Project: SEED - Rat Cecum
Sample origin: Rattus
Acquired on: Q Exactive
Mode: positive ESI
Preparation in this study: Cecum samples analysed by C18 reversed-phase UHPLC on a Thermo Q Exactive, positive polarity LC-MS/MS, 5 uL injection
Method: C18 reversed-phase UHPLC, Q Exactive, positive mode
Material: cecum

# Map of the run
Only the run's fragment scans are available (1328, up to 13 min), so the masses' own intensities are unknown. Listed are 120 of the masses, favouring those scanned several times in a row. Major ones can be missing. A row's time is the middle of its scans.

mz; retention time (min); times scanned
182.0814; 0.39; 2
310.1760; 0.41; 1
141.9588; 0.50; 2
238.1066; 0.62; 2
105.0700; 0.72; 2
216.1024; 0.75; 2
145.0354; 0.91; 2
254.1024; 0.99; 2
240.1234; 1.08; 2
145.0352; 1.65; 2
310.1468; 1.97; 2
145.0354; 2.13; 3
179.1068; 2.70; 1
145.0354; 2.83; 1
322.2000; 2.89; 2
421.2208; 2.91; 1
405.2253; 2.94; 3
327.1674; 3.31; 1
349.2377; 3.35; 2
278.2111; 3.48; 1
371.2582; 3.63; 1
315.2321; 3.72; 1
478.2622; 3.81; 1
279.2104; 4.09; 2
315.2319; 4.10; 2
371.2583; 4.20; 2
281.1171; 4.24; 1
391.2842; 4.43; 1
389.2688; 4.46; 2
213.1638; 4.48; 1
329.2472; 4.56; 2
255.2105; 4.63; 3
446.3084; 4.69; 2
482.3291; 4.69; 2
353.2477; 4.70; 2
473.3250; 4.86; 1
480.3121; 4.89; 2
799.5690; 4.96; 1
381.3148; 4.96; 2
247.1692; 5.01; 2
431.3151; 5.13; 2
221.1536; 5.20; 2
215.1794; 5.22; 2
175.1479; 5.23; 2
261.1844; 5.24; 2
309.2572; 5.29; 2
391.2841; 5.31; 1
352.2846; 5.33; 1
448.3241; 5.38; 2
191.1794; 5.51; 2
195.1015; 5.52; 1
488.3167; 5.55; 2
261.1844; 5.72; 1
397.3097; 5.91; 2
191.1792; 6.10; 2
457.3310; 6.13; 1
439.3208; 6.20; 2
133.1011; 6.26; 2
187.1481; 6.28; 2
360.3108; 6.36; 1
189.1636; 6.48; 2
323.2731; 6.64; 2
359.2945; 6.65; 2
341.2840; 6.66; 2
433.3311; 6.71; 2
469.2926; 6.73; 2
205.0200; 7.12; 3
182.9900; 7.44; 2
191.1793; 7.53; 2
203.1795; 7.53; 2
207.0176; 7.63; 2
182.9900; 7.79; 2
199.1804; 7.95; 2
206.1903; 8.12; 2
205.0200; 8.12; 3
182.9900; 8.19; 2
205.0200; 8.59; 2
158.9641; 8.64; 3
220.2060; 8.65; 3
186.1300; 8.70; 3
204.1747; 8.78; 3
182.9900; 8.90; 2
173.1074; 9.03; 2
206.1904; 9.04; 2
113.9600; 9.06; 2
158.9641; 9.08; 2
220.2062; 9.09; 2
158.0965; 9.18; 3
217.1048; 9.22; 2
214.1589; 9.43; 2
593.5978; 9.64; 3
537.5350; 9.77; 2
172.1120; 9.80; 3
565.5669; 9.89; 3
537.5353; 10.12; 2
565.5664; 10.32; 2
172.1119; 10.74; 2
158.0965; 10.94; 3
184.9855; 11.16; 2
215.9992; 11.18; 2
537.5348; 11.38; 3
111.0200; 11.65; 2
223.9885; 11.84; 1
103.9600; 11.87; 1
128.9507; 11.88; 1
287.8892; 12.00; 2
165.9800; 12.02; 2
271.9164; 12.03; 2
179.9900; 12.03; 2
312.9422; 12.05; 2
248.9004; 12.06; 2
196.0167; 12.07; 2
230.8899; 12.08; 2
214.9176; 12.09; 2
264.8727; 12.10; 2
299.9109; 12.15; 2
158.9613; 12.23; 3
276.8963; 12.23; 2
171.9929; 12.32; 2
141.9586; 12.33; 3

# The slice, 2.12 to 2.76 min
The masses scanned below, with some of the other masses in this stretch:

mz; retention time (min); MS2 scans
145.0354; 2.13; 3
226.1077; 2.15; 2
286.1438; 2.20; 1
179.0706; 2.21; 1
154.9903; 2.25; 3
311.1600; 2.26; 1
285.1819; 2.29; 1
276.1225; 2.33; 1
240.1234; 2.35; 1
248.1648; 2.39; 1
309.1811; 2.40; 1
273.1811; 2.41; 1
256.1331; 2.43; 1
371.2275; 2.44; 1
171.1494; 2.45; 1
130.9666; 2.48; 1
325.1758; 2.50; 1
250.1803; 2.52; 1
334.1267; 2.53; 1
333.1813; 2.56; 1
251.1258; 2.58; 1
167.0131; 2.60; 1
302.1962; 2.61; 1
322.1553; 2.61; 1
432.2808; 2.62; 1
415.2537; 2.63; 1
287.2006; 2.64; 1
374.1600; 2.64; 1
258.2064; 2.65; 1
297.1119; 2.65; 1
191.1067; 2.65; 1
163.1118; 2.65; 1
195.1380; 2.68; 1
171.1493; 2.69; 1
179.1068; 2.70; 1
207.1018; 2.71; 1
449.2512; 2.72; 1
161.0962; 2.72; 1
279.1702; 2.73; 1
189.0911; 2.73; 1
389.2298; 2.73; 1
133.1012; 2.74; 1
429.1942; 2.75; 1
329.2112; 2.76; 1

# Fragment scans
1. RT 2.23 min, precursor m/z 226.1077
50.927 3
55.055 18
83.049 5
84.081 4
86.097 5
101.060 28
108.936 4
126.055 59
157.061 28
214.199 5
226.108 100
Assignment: Best ion formula, uncertain: C11H16NO4+.
Fragment ions: 55.055: C4H7+ | 83.049: C5H7O+ | 84.081: C5H10N+ | 86.097: C5H12N+ | 101.060: C5H9O2+ | 126.055: C6H8NO2+ | 226.108: C11H16NO4+ (precursor)
Structure candidates for C11H15NO4 [M+H]+, most likely first: 5-(3-hydroxy-2-methyl-4-oxo-1-pyridinyl)pentanoic acid, Cc1c(O)c(=O)ccn1CCCCC(=O)O: 0.35 | something else: 0.65

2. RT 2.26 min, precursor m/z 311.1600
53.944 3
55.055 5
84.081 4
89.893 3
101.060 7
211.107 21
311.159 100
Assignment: C15H23N2O5+; most likely C15H22N2O5 as [M+H]+. No structure assigned. This scan alone may not settle the call.
Fragment ions: 55.055: C4H7+ | 84.081: C5H10N+ | 101.060: C5H9O2+ | 211.107: C10H15N2O3+ | 311.159: C15H23N2O5+ (precursor)

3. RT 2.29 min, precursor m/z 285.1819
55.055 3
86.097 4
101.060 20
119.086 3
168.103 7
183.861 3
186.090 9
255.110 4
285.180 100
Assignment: Best ion formula, uncertain: C14H25N2O4+. This scan alone may not settle the call.
Fragment ions: 55.055: C4H7+ | 86.097: C5H12N+ | 101.060: C5H9O2+ | 119.086: C9H11+ | 168.103: C9H14NO2+ | 186.090: C12H12NO+ | 285.180: C14H25N2O4+ (precursor)

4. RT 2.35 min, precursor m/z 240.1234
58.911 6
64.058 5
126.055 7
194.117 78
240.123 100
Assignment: Best ion formula, uncertain: C12H18NO4+. Class: Carboxylic acids and derivatives.
Fragment ions: 126.055: C6H8NO2+ | 194.117: C11H16NO2+ | 240.123: C12H18NO4+ (precursor)
Structure candidates for C12H17NO4 [M+H]+, most likely first: CCC(C(=O)O)N1C(=O)C2CCCCC2C1=O: 0.35 | something else: 0.65

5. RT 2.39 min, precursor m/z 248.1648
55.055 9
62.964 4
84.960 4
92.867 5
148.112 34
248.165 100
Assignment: C15H22NO2+; most likely C15H21NO2 as [M+H]+. No structure assigned.
Fragment ions: 55.055: C4H7+ | 148.112: C10H14N+ | 248.165: C15H22NO2+ (precursor)

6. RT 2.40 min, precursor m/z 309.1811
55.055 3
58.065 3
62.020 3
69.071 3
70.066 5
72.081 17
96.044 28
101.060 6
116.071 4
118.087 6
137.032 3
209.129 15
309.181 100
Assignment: Best ion formula, uncertain: C16H25N2O4+.
Fragment ions: 55.055: C4H7+ | 58.065: C3H8N+ | 69.071: C5H9+ | 70.066: C4H8N+ | 72.081: C4H10N+ | 96.044: C5H6NO+ | 101.060: C5H9O2+ | 116.071: C5H10NO2+ | 118.087: C5H12NO2+ | 209.129: C11H17N2O2+ | 309.181: C16H25N2O4+ (precursor)

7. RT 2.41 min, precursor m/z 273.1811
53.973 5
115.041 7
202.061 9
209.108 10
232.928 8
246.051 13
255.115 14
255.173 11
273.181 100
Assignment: Best ion formula, uncertain: C13H25N2O4+. This scan alone may not settle the call.

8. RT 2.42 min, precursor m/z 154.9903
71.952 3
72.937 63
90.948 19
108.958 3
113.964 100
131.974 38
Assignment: Likely inorganic or metal-containing ion.

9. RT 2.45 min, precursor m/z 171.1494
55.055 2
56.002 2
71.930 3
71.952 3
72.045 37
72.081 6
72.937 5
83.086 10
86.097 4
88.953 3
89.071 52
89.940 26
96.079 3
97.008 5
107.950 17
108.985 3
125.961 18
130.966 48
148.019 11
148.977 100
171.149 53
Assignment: Best ion formula, uncertain: C9H19N2O+. Much of the strong signal is not assigned to this ion.

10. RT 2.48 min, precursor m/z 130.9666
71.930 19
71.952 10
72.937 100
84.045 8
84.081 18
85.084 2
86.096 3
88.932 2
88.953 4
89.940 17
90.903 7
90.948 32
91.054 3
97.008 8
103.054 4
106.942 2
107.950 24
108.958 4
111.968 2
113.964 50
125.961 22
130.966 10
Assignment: Likely inorganic or metal-containing ion.

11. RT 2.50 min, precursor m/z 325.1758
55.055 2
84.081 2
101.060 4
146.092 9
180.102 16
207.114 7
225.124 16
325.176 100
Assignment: Best ion formula, uncertain: C16H25N2O5+. This scan alone may not settle the call.
Fragment ions: 55.055: C4H7+ | 84.081: C5H10N+ | 101.060: C5H9O2+ | 180.102: C10H14NO2+ | 225.124: C11H17N2O3+ | 325.176: C16H25N2O5+ (precursor)

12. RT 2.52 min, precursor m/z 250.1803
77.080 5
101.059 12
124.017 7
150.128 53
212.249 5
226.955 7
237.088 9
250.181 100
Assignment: Ion formula C15H24NO2+; adduct and structure open. This scan alone may not settle the call.
Fragment ions: 101.059: C5H9O2+ | 150.128: C10H16N+ | 250.181: C15H24NO2+ (precursor)

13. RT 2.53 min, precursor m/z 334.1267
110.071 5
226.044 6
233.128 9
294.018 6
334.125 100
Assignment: Best ion formula, uncertain: C15H21NNaO6+. This scan alone may not settle the call.

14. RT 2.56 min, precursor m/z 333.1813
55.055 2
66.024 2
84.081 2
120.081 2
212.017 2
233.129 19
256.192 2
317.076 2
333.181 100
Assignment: C18H25N2O4+; most likely C18H24N2O4 as [M+H]+. No structure assigned. This scan alone may not settle the call.
Fragment ions: 55.055: C4H7+ | 84.081: C5H10N+ | 120.081: C8H10N+ | 233.129: C13H17N2O2+ | 333.181: C18H25N2O4+ (precursor)

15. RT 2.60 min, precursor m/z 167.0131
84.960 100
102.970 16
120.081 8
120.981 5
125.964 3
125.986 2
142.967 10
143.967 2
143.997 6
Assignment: Reads as calcium adduct ion (CaC5H7N2O2+).

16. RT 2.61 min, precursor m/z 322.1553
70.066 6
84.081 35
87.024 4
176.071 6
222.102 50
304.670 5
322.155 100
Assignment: Ranked ion formulas (unconfirmed): C19H20N3O2+ 0.60. Top candidate: [M+H]+ of C19H19N3O2. Assuming C19H20N3O2+: fragments: 222.102 C14H12N3+, 176.071 C10H10NO2+, 84.081 C5H10N+, 70.066 C4H8N+.

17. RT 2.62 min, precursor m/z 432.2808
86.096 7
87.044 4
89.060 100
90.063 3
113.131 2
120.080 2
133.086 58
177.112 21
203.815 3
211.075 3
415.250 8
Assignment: Likely Nonaethylene glycol, OCCOCCOCCOCCOCCOCCOCCOCCOCCO (C18H38O10, [M+NH4]+).
Fragment ions: 89.060: C4H9O2+ (piece *CCOCCO) | 133.086: C6H13O3+ (piece *CCOCCOCCO) | 177.112: C8H17O4+ (piece *CCOCCOCCOCCO)
Structure candidates for C18H38O10 [M+NH4]+, most likely first: Nonaethylene glycol, OCCOCCOCCOCCOCCOCCOCCOCCOCCO: 0.87 | something else: 0.13

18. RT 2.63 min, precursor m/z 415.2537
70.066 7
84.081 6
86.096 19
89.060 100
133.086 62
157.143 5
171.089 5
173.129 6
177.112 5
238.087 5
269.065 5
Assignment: Elutes with scan 17, and together they fit one molecule, C18H38O10, as [M+NH4]+ there and [M+H]+ here. From this scan alone: By mass alone: 173.129 C8H17N2O2+, 133.086 C6H13O3+, 89.060 C4H9O2+, 86.096 C5H12N+, 84.081 C5H10N+, 70.066 C4H8N+. Commonly read as 133.086 (polyethylene glycol unit), 89.060 (polyethylene glycol unit), 86.096 (leucine or isoleucine immonium), though other structures fit.

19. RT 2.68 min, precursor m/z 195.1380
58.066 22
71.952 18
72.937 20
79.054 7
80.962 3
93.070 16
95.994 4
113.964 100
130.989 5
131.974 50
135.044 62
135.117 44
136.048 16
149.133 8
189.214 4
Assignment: C12H19O2+; most likely C12H18O2 as [M+H]+. No structure assigned. Much of the strong signal is not assigned to this ion.

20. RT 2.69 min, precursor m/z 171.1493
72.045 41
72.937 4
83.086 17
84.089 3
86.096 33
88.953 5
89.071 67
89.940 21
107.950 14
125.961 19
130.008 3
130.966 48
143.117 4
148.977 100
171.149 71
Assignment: Best ion formula, uncertain: C9H19N2O+.

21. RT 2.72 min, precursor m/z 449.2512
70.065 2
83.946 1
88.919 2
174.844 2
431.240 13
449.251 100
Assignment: Precursor loses H2O to 431.240. By mass alone: 70.065 C4H8N+.

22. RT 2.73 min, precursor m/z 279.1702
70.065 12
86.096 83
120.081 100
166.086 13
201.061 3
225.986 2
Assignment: Tentatively H-Leu-Phe-OH, CC(C)CC(N)C(=O)NC(Cc1ccccc1)C(=O)O or a related isomer (C15H22N2O3, [M+H]+). Class: Carboxylic acids and derivatives.
Fragment ions: 70.065: C4H8N+ | 86.096: C5H12N+ | 120.081: C8H10N+ | 166.086: C9H12NO2+

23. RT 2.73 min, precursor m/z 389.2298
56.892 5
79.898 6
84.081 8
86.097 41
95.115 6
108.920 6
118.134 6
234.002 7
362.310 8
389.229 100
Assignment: By mass alone: 118.134 C5H16N3+, 86.097 C5H12N+, 84.081 C5H10N+. Commonly read as 86.097 (leucine or isoleucine immonium), 84.081 (lysine or pipecolate immonium), though other structures fit.

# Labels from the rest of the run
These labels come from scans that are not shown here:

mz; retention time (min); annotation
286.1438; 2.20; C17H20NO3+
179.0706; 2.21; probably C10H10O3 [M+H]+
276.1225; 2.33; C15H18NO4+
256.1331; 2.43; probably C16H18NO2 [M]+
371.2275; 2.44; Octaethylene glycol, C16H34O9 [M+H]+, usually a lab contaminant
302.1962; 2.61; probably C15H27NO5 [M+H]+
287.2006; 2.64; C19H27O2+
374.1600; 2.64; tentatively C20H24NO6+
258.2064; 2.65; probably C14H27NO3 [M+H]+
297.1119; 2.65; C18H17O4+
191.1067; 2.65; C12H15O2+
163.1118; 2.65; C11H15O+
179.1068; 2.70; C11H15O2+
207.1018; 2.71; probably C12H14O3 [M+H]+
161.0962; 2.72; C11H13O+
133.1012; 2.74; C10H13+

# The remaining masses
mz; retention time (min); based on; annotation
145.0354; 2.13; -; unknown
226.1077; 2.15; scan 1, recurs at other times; tentatively C11H16NO4+ (perhaps background, or a peak's tail)
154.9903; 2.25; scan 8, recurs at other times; probably an inorganic or metal-containing ion (perhaps background, or a peak's tail)
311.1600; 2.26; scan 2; probably C15H22N2O5 [M+H]+
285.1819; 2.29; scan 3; tentatively C14H25N2O4+
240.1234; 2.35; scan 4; tentatively C12H18NO4+
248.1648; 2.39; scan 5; probably C15H21NO2 [M+H]+
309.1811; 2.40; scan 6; tentatively C16H25N2O4+
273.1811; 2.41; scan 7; tentatively C13H25N2O4+
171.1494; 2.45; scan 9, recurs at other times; tentatively C9H19N2O+ (the spectrum may be mixed) (perhaps background, or a peak's tail)
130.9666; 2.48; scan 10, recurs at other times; probably an inorganic or metal-containing ion (perhaps background, or a peak's tail)
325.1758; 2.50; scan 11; tentatively C16H25N2O5+
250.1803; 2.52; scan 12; probably C15H24NO2+
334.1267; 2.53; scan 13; tentatively C15H21NNaO6+
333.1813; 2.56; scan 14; probably C18H24N2O4 [M+H]+
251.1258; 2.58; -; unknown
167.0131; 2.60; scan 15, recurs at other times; probably a calcium adduct ion (perhaps background, or a peak's tail)
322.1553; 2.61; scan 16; unknown
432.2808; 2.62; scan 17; likely Nonaethylene glycol, C18H38O10 [M+NH4]+, usually a lab contaminant
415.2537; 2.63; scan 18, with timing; probably [M+H]+ of the molecule that gives 432.2808 (likely Nonaethylene glycol), usually a lab contaminant
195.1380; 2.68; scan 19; probably C12H18O2 [M+H]+ (the spectrum may be mixed)
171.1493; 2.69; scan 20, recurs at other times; tentatively C9H19N2O+ (perhaps background, or a peak's tail)
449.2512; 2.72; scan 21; unknown
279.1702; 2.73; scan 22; tentatively H-Leu-Phe-OH or an isomer, C15H22N2O3 [M+H]+
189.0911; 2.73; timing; probably [M+H-H2O]+ of the molecule that gives 207.1018 (C12H14O3)
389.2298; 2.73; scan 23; unknown
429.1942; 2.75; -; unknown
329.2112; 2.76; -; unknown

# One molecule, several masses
- At 2.62 min, 2 masses probably come from one molecule, likely Nonaethylene glycol (C18H38O10), usually a lab contaminant: 432.2808 [M+NH4]+ and 415.2537 [M+H]+.
- At 2.71 min, 2 masses probably come from one molecule, C12H14O3: 207.1018 [M+H]+ and 189.0911 [M+H-H2O]+.